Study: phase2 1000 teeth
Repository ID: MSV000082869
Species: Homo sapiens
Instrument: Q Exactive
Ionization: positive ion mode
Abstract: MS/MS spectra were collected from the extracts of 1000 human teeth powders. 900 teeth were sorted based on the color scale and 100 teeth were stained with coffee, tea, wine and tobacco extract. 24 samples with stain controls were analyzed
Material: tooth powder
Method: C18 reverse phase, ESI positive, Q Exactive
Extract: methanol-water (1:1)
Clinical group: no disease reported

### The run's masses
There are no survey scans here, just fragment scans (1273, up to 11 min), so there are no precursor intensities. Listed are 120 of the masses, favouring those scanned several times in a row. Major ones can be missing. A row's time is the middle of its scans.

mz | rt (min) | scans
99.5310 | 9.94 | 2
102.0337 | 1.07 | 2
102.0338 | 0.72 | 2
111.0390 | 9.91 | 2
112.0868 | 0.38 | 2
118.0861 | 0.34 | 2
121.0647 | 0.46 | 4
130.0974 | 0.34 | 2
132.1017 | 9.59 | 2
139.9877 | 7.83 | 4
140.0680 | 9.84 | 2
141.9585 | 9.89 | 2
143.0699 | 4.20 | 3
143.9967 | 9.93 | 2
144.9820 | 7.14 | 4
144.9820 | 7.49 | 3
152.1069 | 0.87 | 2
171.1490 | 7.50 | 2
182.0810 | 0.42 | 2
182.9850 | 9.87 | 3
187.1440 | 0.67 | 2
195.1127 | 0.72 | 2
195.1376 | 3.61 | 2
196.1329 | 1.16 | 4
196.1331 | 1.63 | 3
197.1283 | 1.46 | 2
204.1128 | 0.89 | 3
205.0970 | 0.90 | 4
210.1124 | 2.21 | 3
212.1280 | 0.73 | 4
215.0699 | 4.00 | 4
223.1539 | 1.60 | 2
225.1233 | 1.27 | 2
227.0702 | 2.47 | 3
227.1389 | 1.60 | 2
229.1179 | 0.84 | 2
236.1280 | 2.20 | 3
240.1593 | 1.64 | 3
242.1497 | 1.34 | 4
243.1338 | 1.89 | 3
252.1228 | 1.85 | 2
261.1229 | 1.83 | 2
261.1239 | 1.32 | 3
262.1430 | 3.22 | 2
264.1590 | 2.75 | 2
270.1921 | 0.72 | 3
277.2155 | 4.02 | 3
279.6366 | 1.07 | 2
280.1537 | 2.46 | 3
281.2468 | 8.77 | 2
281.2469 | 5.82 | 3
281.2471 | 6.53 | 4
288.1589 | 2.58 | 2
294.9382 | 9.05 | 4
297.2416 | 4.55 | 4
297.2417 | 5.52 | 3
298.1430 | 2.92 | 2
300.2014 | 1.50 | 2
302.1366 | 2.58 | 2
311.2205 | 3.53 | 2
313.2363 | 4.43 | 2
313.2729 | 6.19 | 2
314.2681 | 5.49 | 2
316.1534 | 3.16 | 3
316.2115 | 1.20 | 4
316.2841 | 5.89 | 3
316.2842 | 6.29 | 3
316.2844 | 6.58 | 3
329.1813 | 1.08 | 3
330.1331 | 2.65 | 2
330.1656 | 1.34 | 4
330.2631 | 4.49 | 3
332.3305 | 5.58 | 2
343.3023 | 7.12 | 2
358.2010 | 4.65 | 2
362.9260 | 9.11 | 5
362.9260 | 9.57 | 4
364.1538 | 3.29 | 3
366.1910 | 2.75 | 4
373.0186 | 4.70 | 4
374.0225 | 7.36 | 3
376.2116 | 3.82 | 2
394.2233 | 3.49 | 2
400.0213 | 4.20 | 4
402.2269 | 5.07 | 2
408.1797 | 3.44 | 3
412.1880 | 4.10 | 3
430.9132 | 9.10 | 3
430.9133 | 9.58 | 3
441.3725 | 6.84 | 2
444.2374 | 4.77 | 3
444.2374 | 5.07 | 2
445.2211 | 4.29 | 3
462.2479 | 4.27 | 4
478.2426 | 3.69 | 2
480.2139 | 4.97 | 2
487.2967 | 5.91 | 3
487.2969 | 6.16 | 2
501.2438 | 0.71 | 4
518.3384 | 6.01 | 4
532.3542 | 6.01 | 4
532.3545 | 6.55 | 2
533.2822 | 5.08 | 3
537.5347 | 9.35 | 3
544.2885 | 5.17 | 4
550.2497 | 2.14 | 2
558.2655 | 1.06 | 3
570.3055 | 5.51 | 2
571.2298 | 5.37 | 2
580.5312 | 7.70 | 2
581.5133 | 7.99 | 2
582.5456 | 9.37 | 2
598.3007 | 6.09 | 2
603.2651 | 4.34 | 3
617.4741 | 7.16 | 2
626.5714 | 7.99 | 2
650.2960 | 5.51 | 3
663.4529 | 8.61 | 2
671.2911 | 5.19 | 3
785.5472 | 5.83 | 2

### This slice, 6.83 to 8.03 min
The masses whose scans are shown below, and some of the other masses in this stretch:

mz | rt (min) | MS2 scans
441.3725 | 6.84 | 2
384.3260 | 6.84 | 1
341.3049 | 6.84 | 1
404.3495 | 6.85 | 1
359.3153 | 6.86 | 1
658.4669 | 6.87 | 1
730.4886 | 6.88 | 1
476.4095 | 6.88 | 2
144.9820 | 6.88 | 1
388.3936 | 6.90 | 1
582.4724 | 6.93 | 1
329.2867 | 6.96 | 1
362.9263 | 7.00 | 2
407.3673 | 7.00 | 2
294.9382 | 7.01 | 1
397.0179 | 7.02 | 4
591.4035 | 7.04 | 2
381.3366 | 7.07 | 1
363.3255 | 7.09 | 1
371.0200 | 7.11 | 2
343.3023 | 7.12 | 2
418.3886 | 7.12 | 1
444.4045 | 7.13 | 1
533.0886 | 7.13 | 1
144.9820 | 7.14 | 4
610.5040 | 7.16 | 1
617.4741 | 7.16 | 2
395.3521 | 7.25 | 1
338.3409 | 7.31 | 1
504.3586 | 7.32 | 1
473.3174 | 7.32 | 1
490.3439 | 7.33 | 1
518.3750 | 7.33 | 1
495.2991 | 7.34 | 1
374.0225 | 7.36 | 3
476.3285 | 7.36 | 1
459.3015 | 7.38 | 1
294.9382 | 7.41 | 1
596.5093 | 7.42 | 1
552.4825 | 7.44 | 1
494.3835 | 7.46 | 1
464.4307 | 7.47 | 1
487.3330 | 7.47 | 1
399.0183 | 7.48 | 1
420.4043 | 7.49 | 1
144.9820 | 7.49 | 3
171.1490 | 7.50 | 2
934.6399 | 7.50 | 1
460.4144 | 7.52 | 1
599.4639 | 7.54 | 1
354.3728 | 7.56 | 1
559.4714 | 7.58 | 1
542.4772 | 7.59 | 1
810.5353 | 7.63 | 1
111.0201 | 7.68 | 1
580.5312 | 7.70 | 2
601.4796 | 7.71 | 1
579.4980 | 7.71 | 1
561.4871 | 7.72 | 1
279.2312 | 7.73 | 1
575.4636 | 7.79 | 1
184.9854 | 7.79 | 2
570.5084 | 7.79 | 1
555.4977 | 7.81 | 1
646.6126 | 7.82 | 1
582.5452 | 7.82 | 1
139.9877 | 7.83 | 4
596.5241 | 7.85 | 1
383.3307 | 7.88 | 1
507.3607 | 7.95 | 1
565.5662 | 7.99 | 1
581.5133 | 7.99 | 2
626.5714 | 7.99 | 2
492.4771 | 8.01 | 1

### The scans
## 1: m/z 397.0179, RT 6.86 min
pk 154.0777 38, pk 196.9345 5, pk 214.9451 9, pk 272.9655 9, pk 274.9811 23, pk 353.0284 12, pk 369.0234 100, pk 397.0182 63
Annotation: Neutral losses: CO to 369.0234, CO2 to 353.0284. Ranked ion formulas (unconfirmed): C19H14BrN2O3+ 0.29.

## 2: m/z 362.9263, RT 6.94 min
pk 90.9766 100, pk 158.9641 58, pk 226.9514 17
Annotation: Reads as salt cluster ion.

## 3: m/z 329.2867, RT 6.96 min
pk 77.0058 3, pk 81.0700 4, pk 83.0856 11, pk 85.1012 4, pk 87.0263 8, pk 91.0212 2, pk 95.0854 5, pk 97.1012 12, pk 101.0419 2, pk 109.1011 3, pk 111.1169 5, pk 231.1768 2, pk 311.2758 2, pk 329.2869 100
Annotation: Likely formula C20H40OS ([M+H]+, ion C20H41OS+).
Annotated peaks:
  77.0058: C2H5OS+
  81.0700: C6H9+
  83.0856: C6H11+
  85.1012: C6H13+
  87.0263: C4H7S+
  91.0212: C3H7OS+
  95.0854: C7H11+
  97.1012: C7H13+
  101.0419: C5H9S+
  109.1011: C8H13+
  111.1169: C8H15+
  231.1768: C13H27OS+ loss of C7H14
  311.2758: C20H39S+ loss of H2O
  329.2869: C20H41OS+ precursor

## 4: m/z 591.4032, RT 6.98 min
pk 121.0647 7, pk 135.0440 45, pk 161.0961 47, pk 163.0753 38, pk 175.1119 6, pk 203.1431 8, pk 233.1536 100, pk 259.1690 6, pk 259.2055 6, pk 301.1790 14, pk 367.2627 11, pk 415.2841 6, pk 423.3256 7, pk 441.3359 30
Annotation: Ion formula probably C38H55O5+.
Chance of each structure for C38H54O5 [M+H]+:
  15% CC1(C)CCC2(C(=O)O)CCC3(C)C(=CCC4C5(C)CCC(OCc6ccccc6C(=O)O)C(C)(C)C5CCC43C)C2C1
  12% CCOc1cc(C(C)C(CCC(C)(C)Cc2ccccc2)C(=O)CC2(C(C)=O)CC(OCC)C2)cc(OCC)c1C1CC1
  4% CC1(C)CCC2(C(=O)O)CCC3(C)C(=CCC4C5(C)CCC(OCc6cccc(C(=O)O)c6)C(C)(C)C5CCC43C)C2C1
  4% CC1(C)CCC2(C(=O)O)CCC3(C)C(=CCC4C5(C)CCC(OCc6ccc(C(=O)O)cc6)C(C)(C)C5CCC43C)C2C1
  65% not listed
Annotated peaks:
  121.0647: C8H9O+
  135.0440: C8H7O2+
  161.0961: C11H13O+
  163.0753: C10H11O2+
  175.1119: C12H15O+
  203.1431: C14H19O+
  233.1536: C15H21O2+
  259.1690: C17H23O2+
  259.2055: C18H27O+
  301.1790: C19H25O3+
  367.2627: C25H35O2+
  415.2841: C26H39O4+
  423.3256: C29H43O2+
  441.3359: C29H45O3+

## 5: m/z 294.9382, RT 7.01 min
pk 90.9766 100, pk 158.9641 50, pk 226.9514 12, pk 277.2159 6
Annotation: Reads as salt cluster ion.

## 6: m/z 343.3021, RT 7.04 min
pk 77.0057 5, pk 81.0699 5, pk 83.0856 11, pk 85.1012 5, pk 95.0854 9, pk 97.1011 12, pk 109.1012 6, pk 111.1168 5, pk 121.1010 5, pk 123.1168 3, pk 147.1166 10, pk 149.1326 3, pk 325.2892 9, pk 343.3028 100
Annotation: Ranked ion formulas (unconfirmed): C21H43OS+ 0.62. The first would be C21H42OS as [M+H]+. Under C21H43OS+: fragments: 149.1326 C11H17+, 123.1168 C9H15+, 121.1010 C9H13+, 111.1168 C8H15+, 109.1012 C8H13+, 97.1011 C7H13+, 95.0854 C7H11+, 85.1012 C6H13+, 83.0856 C6H11+, 81.0699 C6H9+, 77.0057 C2H5OS+.

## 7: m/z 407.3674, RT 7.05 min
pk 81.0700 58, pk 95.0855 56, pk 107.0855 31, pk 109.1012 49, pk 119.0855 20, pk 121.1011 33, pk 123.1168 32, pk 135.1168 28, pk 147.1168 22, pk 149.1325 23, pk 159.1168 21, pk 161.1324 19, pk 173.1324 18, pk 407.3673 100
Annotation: Ion formula C30H47+; adduct and structure open.
Annotated peaks:
  81.0700: C6H9+
  95.0855: C7H11+
  107.0855: C8H11+
  109.1012: C8H13+
  119.0855: C9H11+
  121.1011: C9H13+
  123.1168: C9H15+
  135.1168: C10H15+
  147.1168: C11H15+
  149.1325: C11H17+
  159.1168: C12H15+
  161.1324: C12H17+
  173.1324: C13H17+
  407.3673: C30H47+ precursor

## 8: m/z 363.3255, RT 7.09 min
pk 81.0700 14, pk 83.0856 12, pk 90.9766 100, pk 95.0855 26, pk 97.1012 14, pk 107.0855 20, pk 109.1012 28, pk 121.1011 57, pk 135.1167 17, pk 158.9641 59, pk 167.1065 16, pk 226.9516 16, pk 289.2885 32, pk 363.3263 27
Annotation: Ion formula probably C24H43O2+.
Annotated peaks:
  81.0700: C6H9+
  83.0856: C6H11+
  95.0855: C7H11+
  97.1012: C7H13+
  107.0855: C8H11+
  109.1012: C8H13+
  121.1011: C9H13+
  135.1167: C10H15+
  167.1065: C10H15O2+
  289.2885: C21H37+ loss of C3H6O2
  363.3263: C24H43O2+ precursor

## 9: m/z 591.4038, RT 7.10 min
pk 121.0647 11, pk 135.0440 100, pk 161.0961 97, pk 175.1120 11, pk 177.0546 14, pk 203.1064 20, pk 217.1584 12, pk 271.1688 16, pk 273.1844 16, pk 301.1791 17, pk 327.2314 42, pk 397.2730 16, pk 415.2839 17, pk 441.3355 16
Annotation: Ion formula probably C38H55O5+.
Annotated peaks:
  121.0647: C8H9O+
  135.0440: C8H7O2+
  161.0961: C11H13O+
  175.1120: C12H15O+
  177.0546: C10H9O3+
  203.1064: C13H15O2+
  217.1584: C15H21O+
  271.1688: C18H23O2+
  273.1844: C18H25O2+
  301.1791: C19H25O3+
  327.2314: C22H31O2+
  397.2730: C26H37O3+
  415.2839: C26H39O4+
  441.3355: C29H45O3+

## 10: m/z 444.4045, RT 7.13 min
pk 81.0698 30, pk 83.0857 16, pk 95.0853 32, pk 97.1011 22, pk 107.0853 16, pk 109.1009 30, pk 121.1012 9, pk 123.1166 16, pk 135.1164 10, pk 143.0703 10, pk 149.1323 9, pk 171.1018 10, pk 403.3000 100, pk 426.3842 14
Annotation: Ion formula probably C26H54NO4+. A better scan would help confirm this.
Chance of each structure for C26H50O4 [M+NH4]+:
  14% 9-heptadecan-9-yloxy-9-oxononanoic acid, CCCCCCCCC(CCCCCCCC)OC(=O)CCCCCCCC(=O)O
  5% Diethyl docosanedioate, CCOC(=O)CCCCCCCCCCCCCCCCCCCCC(=O)OCC
  4% 8-O-heptadecan-9-yl 1-O-methyl octanedioate, CCCCCCCCC(CCCCCCCC)OC(=O)CCCCCCC(=O)OC
  3% CCCCCCCCCCCCCCCC(=O)OC(CCCCCCCC)C(=O)O (in silico)
  74% not listed
Annotated peaks:
  81.0698: C6H9+
  83.0857: C6H11+
  95.0853: C7H11+
  97.1011: C7H13+
  107.0853: C8H11+
  109.1009: C8H13+
  121.1012: C9H13+
  123.1166: C9H15+
  135.1164: C10H15+
  143.0703: C7H11O3+
  149.1323: C11H17+
  171.1018: C9H15O3+

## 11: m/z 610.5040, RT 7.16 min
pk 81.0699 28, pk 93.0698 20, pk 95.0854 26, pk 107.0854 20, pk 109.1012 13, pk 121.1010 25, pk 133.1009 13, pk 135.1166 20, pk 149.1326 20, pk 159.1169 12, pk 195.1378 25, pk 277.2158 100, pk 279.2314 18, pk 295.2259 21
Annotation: Likely formula C36H64O6 ([M+NH4]+, ion C36H68NO6+).
Annotated peaks:
  81.0699: C6H9+
  93.0698: C7H9+
  95.0854: C7H11+
  107.0854: C8H11+
  109.1012: C8H13+
  121.1010: C9H13+
  133.1009: C10H13+
  135.1166: C10H15+
  149.1326: C11H17+
  159.1169: C12H15+
  195.1378: C12H19O2+
  277.2158: C18H29O2+
  279.2314: C18H31O2+
  295.2259: C18H31O3+

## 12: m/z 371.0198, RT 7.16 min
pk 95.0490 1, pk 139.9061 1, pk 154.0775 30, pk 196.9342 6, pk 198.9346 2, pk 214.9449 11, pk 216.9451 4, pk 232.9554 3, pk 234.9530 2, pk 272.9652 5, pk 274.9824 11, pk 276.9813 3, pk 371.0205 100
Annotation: Reads as inorganic or metal-containing ion.

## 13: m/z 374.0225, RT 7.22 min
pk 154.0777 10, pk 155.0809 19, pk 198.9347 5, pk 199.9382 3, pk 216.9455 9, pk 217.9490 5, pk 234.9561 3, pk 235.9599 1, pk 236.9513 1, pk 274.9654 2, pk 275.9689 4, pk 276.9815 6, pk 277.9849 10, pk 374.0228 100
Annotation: Reads as inorganic or metal-containing ion.

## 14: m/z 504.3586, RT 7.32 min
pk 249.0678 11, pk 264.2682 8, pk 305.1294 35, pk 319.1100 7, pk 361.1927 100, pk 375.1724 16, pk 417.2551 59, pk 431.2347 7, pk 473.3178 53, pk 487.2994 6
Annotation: Ion formula probably C30H51NO3P+. This ion alone may not settle the call.
Annotated peaks:
  249.0678: C13H14O3P+
  264.2682: C18H34N+
  305.1294: C17H22O3P+
  361.1927: C21H30O3P+
  417.2551: C25H38O3P+ loss of C5H13N
  473.3178: C29H46O3P+ loss of CH5N

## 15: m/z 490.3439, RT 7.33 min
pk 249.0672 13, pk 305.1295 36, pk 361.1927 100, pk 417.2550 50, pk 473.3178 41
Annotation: Ion formula probably C29H49NO3P+.
Annotated peaks:
  249.0672: C13H14O3P+
  305.1295: C17H22O3P+
  361.1927: C21H30O3P+
  417.2550: C25H38O3P+ loss of C4H11N
  473.3178: C29H46O3P+ loss of NH3

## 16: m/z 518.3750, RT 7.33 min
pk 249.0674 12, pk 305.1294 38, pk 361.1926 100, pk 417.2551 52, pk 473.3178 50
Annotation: Neutral losses: C2H7N to 473.3178. Ranked ion formulas (unconfirmed): C31H53NO3P+ 0.19.

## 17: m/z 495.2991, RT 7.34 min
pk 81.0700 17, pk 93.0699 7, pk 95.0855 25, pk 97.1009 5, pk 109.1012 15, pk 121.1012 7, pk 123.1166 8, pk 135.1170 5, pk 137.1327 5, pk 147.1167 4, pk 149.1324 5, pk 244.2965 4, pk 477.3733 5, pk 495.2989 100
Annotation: Ion formula probably C29H45NaO3P+. Likely class: Benzene and substituted derivatives. This ion alone may not settle the call.
Annotated peaks:
  81.0700: C6H9+
  93.0699: C7H9+
  95.0855: C7H11+
  97.1009: C7H13+
  109.1012: C8H13+
  121.1012: C9H13+
  123.1166: C9H15+
  135.1170: C10H15+
  137.1327: C10H17+
  147.1167: C11H15+
  149.1324: C11H17+
  495.2989: C29H45NaO3P+ precursor

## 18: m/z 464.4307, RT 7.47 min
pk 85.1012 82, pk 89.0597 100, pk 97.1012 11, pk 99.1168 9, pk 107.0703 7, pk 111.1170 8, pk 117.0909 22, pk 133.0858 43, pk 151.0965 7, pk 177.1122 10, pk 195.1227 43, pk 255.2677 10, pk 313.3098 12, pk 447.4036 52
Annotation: [M+NH4]+ of C26H54O5; a weak lead is 2-[2-[2-(2-octadecoxyethoxy)ethoxy]ethoxy]ethanol, CCCCCCCCCCCCCCCCCCOCCOCCOCCOCCO or something close to it. Likely class: Organooxygen compounds.
Annotated peaks:
  85.1012: C6H13+
  97.1012: C7H13+
  99.1168: C7H15+
  107.0703: C4H11O3+
  111.1170: C8H15+
  117.0909: C6H13O2+
  151.0965: C6H15O4+
  195.1227: C8H19O5+
  255.2677: C17H35O+
  447.4036: C26H55O5+ loss of NH3

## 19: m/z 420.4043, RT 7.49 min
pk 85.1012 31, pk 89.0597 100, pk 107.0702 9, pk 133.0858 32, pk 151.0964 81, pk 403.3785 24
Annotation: [M+NH4]+ of C24H50O4; a weak lead is 2-[2-(2-octadecoxyethoxy)ethoxy]ethanol, CCCCCCCCCCCCCCCCCCOCCOCCOCCO or something close to it.
Annotated peaks:
  85.1012: C6H13+
  107.0702: C4H11O3+
  151.0964: C6H15O4+
  403.3785: C24H51O4+ loss of NH3

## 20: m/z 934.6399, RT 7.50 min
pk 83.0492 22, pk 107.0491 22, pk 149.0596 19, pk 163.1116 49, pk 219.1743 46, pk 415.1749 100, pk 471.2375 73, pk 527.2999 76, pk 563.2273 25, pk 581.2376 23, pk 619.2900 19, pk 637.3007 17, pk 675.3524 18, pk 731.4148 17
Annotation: Likely CC(C)(C)c1cc(CCC(=O)OCC(CO)(COC(=O)CCc2cc(C(C)(C)C)c(O)c(C(C)(C)C)c2)COC(=O)CCc2cc(C(C)(C)C)c(O)c(C(C)(C)C)c2)cc(C(C)(C)C)c1O (C56H84O10, [M+NH4]+).
Chance of each structure for C56H84O10 [M+NH4]+:
  75% CC(C)(C)c1cc(CCC(=O)OCC(CO)(COC(=O)CCc2cc(C(C)(C)C)c(O)c(C(C)(C)C)c2)COC(=O)CCc2cc(C(C)(C)C)c(O)c(C(C)(C)C)c2)cc(C(C)(C)C)c1O
  25% not listed
Annotated peaks:
  83.0492: C5H7O+
  107.0491: C7H7O+ hydroxybenzyl
  149.0596: C9H9O2+
  163.1116: C11H15O+
  219.1743: C15H23O+ (piece *Cc1cc(C(C)(C)C)c(O)c(C(C)(C)C)c1)
  415.1749: C23H27O7+
  471.2375: C27H35O7+
  527.2999: C31H43O7+
  581.2376: C32H37O10+
  637.3007: C36H45O10+

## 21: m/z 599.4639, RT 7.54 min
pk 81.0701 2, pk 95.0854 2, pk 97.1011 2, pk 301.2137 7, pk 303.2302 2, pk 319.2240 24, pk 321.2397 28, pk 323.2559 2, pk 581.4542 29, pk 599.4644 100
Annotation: Likely formula C36H64O5 ([M+Na]+, ion C36H64NaO5+).
Annotated peaks:
  81.0701: C6H9+
  95.0854: C7H11+
  97.1011: C7H13+
  301.2137: C18H30NaO2+
  319.2240: C18H32NaO3+
  321.2397: C18H34NaO3+
  323.2559: C18H36NaO3+
  581.4542: C36H62NaO4+ loss of H2O
  599.4644: C36H64NaO5+ precursor

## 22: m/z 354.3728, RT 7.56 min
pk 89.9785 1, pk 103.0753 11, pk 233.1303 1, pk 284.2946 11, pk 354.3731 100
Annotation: Ion formula probably C23H48NO+.

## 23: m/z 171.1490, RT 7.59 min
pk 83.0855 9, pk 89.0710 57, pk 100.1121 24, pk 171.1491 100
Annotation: Likely formula C9H18N2O ([M+H]+, ion C9H19N2O+).
Chance of each structure for C9H18N2O [M+H]+:
  24% 1-Cyclohexyl-3-ethylurea, CCNC(=O)NC1CCCCC1
  7% 2-amino-N-cyclohexylpropanamide, CC(N)C(=O)NC1CCCCC1
  69% not listed
Annotated peaks:
  83.0855: C6H11+ loss of C3H8N2O
  89.0710: C3H9N2O+ loss of C6H10
  100.1121: C6H14N+ loss of C3H5NO
  171.1491: C9H19N2O+ precursor

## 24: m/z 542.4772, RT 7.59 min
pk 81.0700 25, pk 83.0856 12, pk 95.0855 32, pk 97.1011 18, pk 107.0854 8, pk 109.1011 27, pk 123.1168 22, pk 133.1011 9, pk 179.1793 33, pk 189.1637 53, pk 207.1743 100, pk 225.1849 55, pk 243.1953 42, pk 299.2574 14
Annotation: Ion formula probably C32H64NO5+.
Annotated peaks:
  81.0700: C6H9+
  83.0856: C6H11+
  95.0855: C7H11+
  97.1011: C7H13+
  107.0854: C8H11+
  109.1011: C8H13+
  123.1168: C9H15+
  133.1011: C10H13+
  179.1793: C13H23+
  189.1637: C14H21+
  207.1743: C14H23O+
  225.1849: C14H25O2+
  243.1953: C14H27O3+
  299.2574: C18H35O3+

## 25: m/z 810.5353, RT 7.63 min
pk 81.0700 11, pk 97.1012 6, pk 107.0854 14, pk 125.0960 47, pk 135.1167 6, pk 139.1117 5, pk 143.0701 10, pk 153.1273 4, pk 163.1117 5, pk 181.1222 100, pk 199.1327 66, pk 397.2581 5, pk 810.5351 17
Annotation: [M+NH4]+ of C44H72O12; a weak lead is CCC1CC2CCC(O2)C(C)C(=O)OC(C(C)C)CC2CCC(O2)C(C)C(=O)OC(CC)CC2CCC(O2)C(C)C(=O)OC(C)CC2CCC(O2)C(C)C(=O)O1 or something close to it.
Annotated peaks:
  81.0700: C6H9+
  97.1012: C7H13+
  107.0854: C8H11+
  125.0960: C8H13O+
  135.1167: C10H15+
  139.1117: C9H15O+
  143.0701: C7H11O3+
  153.1273: C10H17O+
  163.1117: C11H15O+
  181.1222: C11H17O2+
  199.1327: C11H19O3+
  397.2581: C22H37O6+
  810.5351: C44H76NO12+ precursor

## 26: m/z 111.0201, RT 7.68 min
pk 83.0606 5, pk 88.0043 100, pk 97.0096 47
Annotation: Ion formula probably C2H8O3P+. A better scan would help confirm this. Some main peaks are unassigned, so the spectrum may be mixed.

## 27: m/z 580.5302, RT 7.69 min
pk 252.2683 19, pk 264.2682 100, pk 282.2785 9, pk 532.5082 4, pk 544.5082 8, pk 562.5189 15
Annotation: Tentatively the lipid Cer 36:2;O3 (C36H69NO4, [M+H]+).
Annotated peaks:
  252.2683: C17H34N+
  264.2682: C18H34N+
  282.2785: C18H36NO+
  532.5082: C35H66NO2+ loss of CH4O2
  544.5082: C36H66NO2+ loss of 2 H2O
  562.5189: C36H68NO3+ loss of H2O

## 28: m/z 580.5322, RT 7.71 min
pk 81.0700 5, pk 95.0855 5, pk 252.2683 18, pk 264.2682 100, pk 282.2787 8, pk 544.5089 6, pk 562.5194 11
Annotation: Likely formula C36H69NO4 ([M+H]+, ion C36H70NO4+).
Annotated peaks:
  81.0700: C6H9+
  95.0855: C7H11+
  252.2683: C17H34N+
  264.2682: C18H34N+
  282.2787: C18H36NO+
  544.5089: C36H66NO2+ loss of 2 H2O
  562.5194: C36H68NO3+ loss of H2O

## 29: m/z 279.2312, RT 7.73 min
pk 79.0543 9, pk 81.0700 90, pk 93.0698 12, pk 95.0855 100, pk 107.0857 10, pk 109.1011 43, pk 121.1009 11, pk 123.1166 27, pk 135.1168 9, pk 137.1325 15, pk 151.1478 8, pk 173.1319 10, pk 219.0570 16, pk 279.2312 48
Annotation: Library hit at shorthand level: FA 18:3 | C18H30O2 | [M+H]+.
Annotated peaks:
  79.0543: C6H7+
  81.0700: C6H9+
  93.0698: C7H9+
  95.0855: C7H11+
  107.0857: C8H11+
  109.1011: C8H13+
  121.1009: C9H13+
  123.1166: C9H15+
  135.1168: C10H15+
  137.1325: C10H17+
  151.1478: C11H19+
  279.2312: C18H31O2+ precursor

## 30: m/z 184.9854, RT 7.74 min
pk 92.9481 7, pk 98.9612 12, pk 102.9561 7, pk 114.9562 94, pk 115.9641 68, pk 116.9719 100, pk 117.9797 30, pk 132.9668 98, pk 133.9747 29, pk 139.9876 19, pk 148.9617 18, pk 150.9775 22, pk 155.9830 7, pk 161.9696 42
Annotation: Reads as inorganic or metal-containing ion.

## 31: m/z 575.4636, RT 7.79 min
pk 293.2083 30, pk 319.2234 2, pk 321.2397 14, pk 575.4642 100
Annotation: Ion formula probably C34H64NaO5+.
Annotated peaks:
  293.2083: C16H30NaO3+
  319.2234: C18H32NaO3+
  321.2397: C18H34NaO3+
  575.4642: C34H64NaO5+ precursor

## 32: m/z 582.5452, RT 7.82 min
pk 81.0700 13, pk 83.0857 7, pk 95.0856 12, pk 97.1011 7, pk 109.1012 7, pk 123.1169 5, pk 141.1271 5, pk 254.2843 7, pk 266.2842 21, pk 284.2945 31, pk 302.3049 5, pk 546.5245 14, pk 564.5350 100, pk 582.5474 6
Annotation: Tentatively the lipid Cer 36:1;O3 (C36H71NO4, [M+H]+).
Annotated peaks:
  81.0700: C6H9+
  83.0857: C6H11+
  95.0856: C7H11+
  97.1011: C7H13+
  109.1012: C8H13+
  123.1169: C9H15+
  141.1271: C9H17O+
  254.2843: C17H36N+
  266.2842: C18H36N+
  284.2945: C18H38NO+
  302.3049: C18H40NO2+
  546.5245: C36H68NO2+ loss of 2 H2O
  564.5350: C36H70NO3+ loss of H2O
  582.5474: C36H72NO4+ precursor

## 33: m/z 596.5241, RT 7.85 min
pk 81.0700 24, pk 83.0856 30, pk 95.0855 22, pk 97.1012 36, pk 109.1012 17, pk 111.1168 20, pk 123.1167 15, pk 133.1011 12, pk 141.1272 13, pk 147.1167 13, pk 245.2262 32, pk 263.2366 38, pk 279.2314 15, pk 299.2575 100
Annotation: Likely formula C36H66O5 ([M+NH4]+, ion C36H70NO5+).
Annotated peaks:
  81.0700: C6H9+
  83.0856: C6H11+
  95.0855: C7H11+
  97.1012: C7H13+
  109.1012: C8H13+
  111.1168: C8H15+
  123.1167: C9H15+
  133.1011: C10H13+
  141.1272: C9H17O+
  147.1167: C11H15+
  245.2262: C18H29+
  263.2366: C18H31O+
  279.2314: C18H31O2+
  299.2575: C18H35O3+

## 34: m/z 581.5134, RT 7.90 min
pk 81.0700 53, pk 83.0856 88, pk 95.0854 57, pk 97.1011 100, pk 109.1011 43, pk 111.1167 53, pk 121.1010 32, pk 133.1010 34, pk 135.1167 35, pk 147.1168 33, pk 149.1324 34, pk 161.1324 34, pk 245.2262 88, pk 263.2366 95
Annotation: Likely formula C36H68O5 ([M+H]+, ion C36H69O5+).
Chance of each structure for C36H68O5 [M+H]+:
  16% 12-(12-hydroxyoctadecanoyloxy)octadec-9-enoic acid, CCCCCCC(O)CCCCCCCCCCC(=O)OC(CC=CCCCCCCCC(=O)O)CCCCCC
  7% [(Z,12R)-12-hydroxyoctadec-9-enoyl] 12-hydroxyoctadecanoate, CCCCCCC(O)CC=CCCCCCCCC(=O)OC(=O)CCCCCCCCCCC(O)CCCCCC
  77% not listed
Annotated peaks:
  81.0700: C6H9+
  83.0856: C6H11+
  95.0854: C7H11+
  97.1011: C7H13+
  109.1011: C8H13+
  111.1167: C8H15+
  121.1010: C9H13+
  133.1010: C10H13+
  135.1167: C10H15+
  147.1168: C11H15+
  149.1324: C11H17+
  161.1324: C12H17+
  245.2262: C18H29+
  263.2366: C18H31O+

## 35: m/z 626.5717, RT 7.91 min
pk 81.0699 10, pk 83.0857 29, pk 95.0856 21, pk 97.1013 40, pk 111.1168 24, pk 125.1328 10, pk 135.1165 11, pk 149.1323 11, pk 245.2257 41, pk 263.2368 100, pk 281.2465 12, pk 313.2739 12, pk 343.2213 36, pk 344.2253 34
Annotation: Likely formula C38H72O5 ([M+NH4]+, ion C38H76NO5+).
Annotated peaks:
  81.0699: C6H9+
  83.0857: C6H11+
  95.0856: C7H11+
  97.1013: C7H13+
  111.1168: C8H15+
  125.1328: C9H17+
  135.1165: C10H15+
  149.1323: C11H17+
  245.2257: C18H29+
  263.2368: C18H31O+
  281.2465: C18H33O2+
  313.2739: C19H37O3+

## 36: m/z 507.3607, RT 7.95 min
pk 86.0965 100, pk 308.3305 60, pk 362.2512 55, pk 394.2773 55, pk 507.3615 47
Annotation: Ranked ion formulas (unconfirmed): C29H51N2O3S+ 0.52. The first would be C29H50N2O3S as [M+H]+. Under C29H51N2O3S+: fragments: 394.2773 C23H40NO2S+, 362.2512 C22H36NOS+, 308.3305 C21H42N+, 86.0965 C5H12N+.

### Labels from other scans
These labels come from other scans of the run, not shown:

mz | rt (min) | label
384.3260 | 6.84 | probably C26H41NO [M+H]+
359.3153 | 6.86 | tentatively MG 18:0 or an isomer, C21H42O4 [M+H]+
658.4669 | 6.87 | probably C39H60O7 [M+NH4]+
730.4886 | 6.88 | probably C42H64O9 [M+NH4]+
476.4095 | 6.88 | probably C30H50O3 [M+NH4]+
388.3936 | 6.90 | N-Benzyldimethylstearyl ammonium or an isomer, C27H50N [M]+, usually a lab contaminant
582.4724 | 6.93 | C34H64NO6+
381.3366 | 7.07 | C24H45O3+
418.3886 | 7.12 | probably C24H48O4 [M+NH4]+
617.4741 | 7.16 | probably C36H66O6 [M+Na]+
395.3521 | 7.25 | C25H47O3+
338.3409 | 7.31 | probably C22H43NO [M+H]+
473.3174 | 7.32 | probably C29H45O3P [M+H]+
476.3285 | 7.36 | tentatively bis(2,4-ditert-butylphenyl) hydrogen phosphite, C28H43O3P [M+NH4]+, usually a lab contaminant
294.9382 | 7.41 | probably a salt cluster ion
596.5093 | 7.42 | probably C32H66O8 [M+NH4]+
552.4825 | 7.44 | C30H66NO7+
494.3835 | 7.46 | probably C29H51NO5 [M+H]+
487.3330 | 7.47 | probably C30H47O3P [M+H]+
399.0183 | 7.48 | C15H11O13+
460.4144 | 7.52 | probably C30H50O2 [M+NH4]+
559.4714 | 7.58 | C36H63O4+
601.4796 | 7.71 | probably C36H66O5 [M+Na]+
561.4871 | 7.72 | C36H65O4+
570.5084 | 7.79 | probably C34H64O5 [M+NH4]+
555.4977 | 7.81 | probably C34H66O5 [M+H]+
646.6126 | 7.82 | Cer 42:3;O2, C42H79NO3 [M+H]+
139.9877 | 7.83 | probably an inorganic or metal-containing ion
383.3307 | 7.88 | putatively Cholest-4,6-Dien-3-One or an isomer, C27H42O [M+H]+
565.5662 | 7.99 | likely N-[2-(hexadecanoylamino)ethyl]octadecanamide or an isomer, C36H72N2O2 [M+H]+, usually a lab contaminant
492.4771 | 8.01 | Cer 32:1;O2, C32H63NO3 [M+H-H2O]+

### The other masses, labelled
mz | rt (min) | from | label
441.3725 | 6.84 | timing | probably [M+H-H2O]+ of the molecule that gives 476.4095 (C30H50O3)
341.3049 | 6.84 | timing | probably [M+H-H2O]+ of the molecule that gives 359.3153 (tentatively MG 18:0 or an isomer)
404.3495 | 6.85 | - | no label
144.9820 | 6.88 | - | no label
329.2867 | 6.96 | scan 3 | probably C20H40OS [M+H]+
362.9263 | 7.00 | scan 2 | probably a salt cluster ion
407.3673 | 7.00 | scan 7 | C30H47+
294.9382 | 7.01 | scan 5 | probably a salt cluster ion
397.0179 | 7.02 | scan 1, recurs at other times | no label (perhaps background, or a peak's tail)
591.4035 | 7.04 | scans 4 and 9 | tentatively C38H55O5+
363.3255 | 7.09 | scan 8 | tentatively C24H43O2+
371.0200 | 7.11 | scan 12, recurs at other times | probably an inorganic or metal-containing ion (perhaps background, or a peak's tail)
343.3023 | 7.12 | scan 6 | no label
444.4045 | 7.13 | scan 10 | tentatively C26H54NO4+
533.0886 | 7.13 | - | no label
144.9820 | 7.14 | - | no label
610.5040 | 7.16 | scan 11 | probably C36H64O6 [M+NH4]+
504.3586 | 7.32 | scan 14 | tentatively C30H51NO3P+
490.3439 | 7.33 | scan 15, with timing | probably [M+NH4]+ of the molecule that gives 473.3174 (C29H45O3P)
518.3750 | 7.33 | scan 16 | no label
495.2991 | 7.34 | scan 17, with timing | probably [M+Na]+ of the molecule that gives 473.3174 (C29H45O3P)
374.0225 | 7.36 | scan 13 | probably an inorganic or metal-containing ion
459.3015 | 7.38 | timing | probably [M+H]+ of the molecule that gives 476.3285 (C28H43O3P), usually a lab contaminant
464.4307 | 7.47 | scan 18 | tentatively 2-[2-[2-(2-octadecoxyethoxy)ethoxy]ethoxy]ethanol or an isomer, C26H54O5 [M+NH4]+, usually a lab contaminant
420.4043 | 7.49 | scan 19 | tentatively 2-[2-(2-octadecoxyethoxy)ethoxy]ethanol or an isomer, C24H50O4 [M+NH4]+, usually a lab contaminant
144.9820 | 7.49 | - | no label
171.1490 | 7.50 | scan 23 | probably C9H18N2O [M+H]+
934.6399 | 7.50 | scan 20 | likely CC(C)(C)c1cc(CCC(=O)OCC(CO)(COC(=O)CCc2cc(C(C)(C)C)c(O)c(C(C)(C)C)c2)COC(=O)CCc2cc(C(C)(C)C)c(O)c(C(C)(C)C)c2)cc(C(C)(C)C)c1O, C56H84O10 [M+NH4]+, usually a lab contaminant
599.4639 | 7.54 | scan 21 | probably C36H64O5 [M+Na]+
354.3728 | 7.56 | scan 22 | tentatively C23H48NO+
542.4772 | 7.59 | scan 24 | tentatively C32H64NO5+
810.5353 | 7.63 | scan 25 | tentatively CCC1CC2CCC(O2)C(C)C(=O)OC(C(C)C)CC2CCC(O2)C(C)C(=O)OC(CC)CC2CCC(O2)C(C)C(=O)OC(C)CC2CCC(O2)C(C)C(=O)O1 or an isomer, C44H72O12 [M+NH4]+
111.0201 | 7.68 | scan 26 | tentatively C2H8O3P+ (the spectrum may be mixed)
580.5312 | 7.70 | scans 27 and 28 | tentatively Cer 36:2;O3, C36H69NO4 [M+H]+
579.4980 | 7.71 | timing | probably [M+H]+ of the molecule that gives 601.4796 (C36H66O5)
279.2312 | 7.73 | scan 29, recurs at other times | putatively FA 18:3, C18H30O2 [M+H]+ (perhaps background, or a peak's tail)
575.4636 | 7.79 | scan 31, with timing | probably [M+Na]+ of the molecule that gives 570.5084 (C34H64O5)
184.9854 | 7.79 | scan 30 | probably an inorganic or metal-containing ion
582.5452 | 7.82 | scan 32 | tentatively Cer 36:1;O3, C36H71NO4 [M+H]+
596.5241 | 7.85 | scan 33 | probably C36H66O5 [M+NH4]+
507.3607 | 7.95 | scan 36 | no label
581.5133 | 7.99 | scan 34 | probably C36H68O5 [M+H]+
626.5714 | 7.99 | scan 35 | probably C38H72O5 [M+NH4]+

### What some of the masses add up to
- At 6.86 min, 2 masses probably come from one molecule, tentatively MG 18:0 or an isomer (C21H42O4): 359.3153 [M+H]+ and 341.3049 [M+H-H2O]+.
- At 6.88 min, 2 masses probably come from one molecule, C30H50O3: 476.4095 [M+NH4]+ and 441.3725 [M+H-H2O]+.
- At 7.32 min, 3 masses probably come from one molecule, C29H45O3P: 473.3174 [M+H]+, 495.2991 [M+Na]+ and 490.3439 [M+NH4]+.
- At 7.36 min, 2 masses probably come from one molecule, tentatively bis(2,4-ditert-butylphenyl) hydrogen phosphite (C28H43O3P), usually a lab contaminant: 476.3285 [M+NH4]+ and 459.3015 [M+H]+.
- At 7.71 min, 2 masses probably come from one molecule, C36H66O5: 601.4796 [M+Na]+ and 579.4980 [M+H]+.
- At 7.79 min, 2 masses probably come from one molecule, C34H64O5: 570.5084 [M+NH4]+ and 575.4636 [M+Na]+.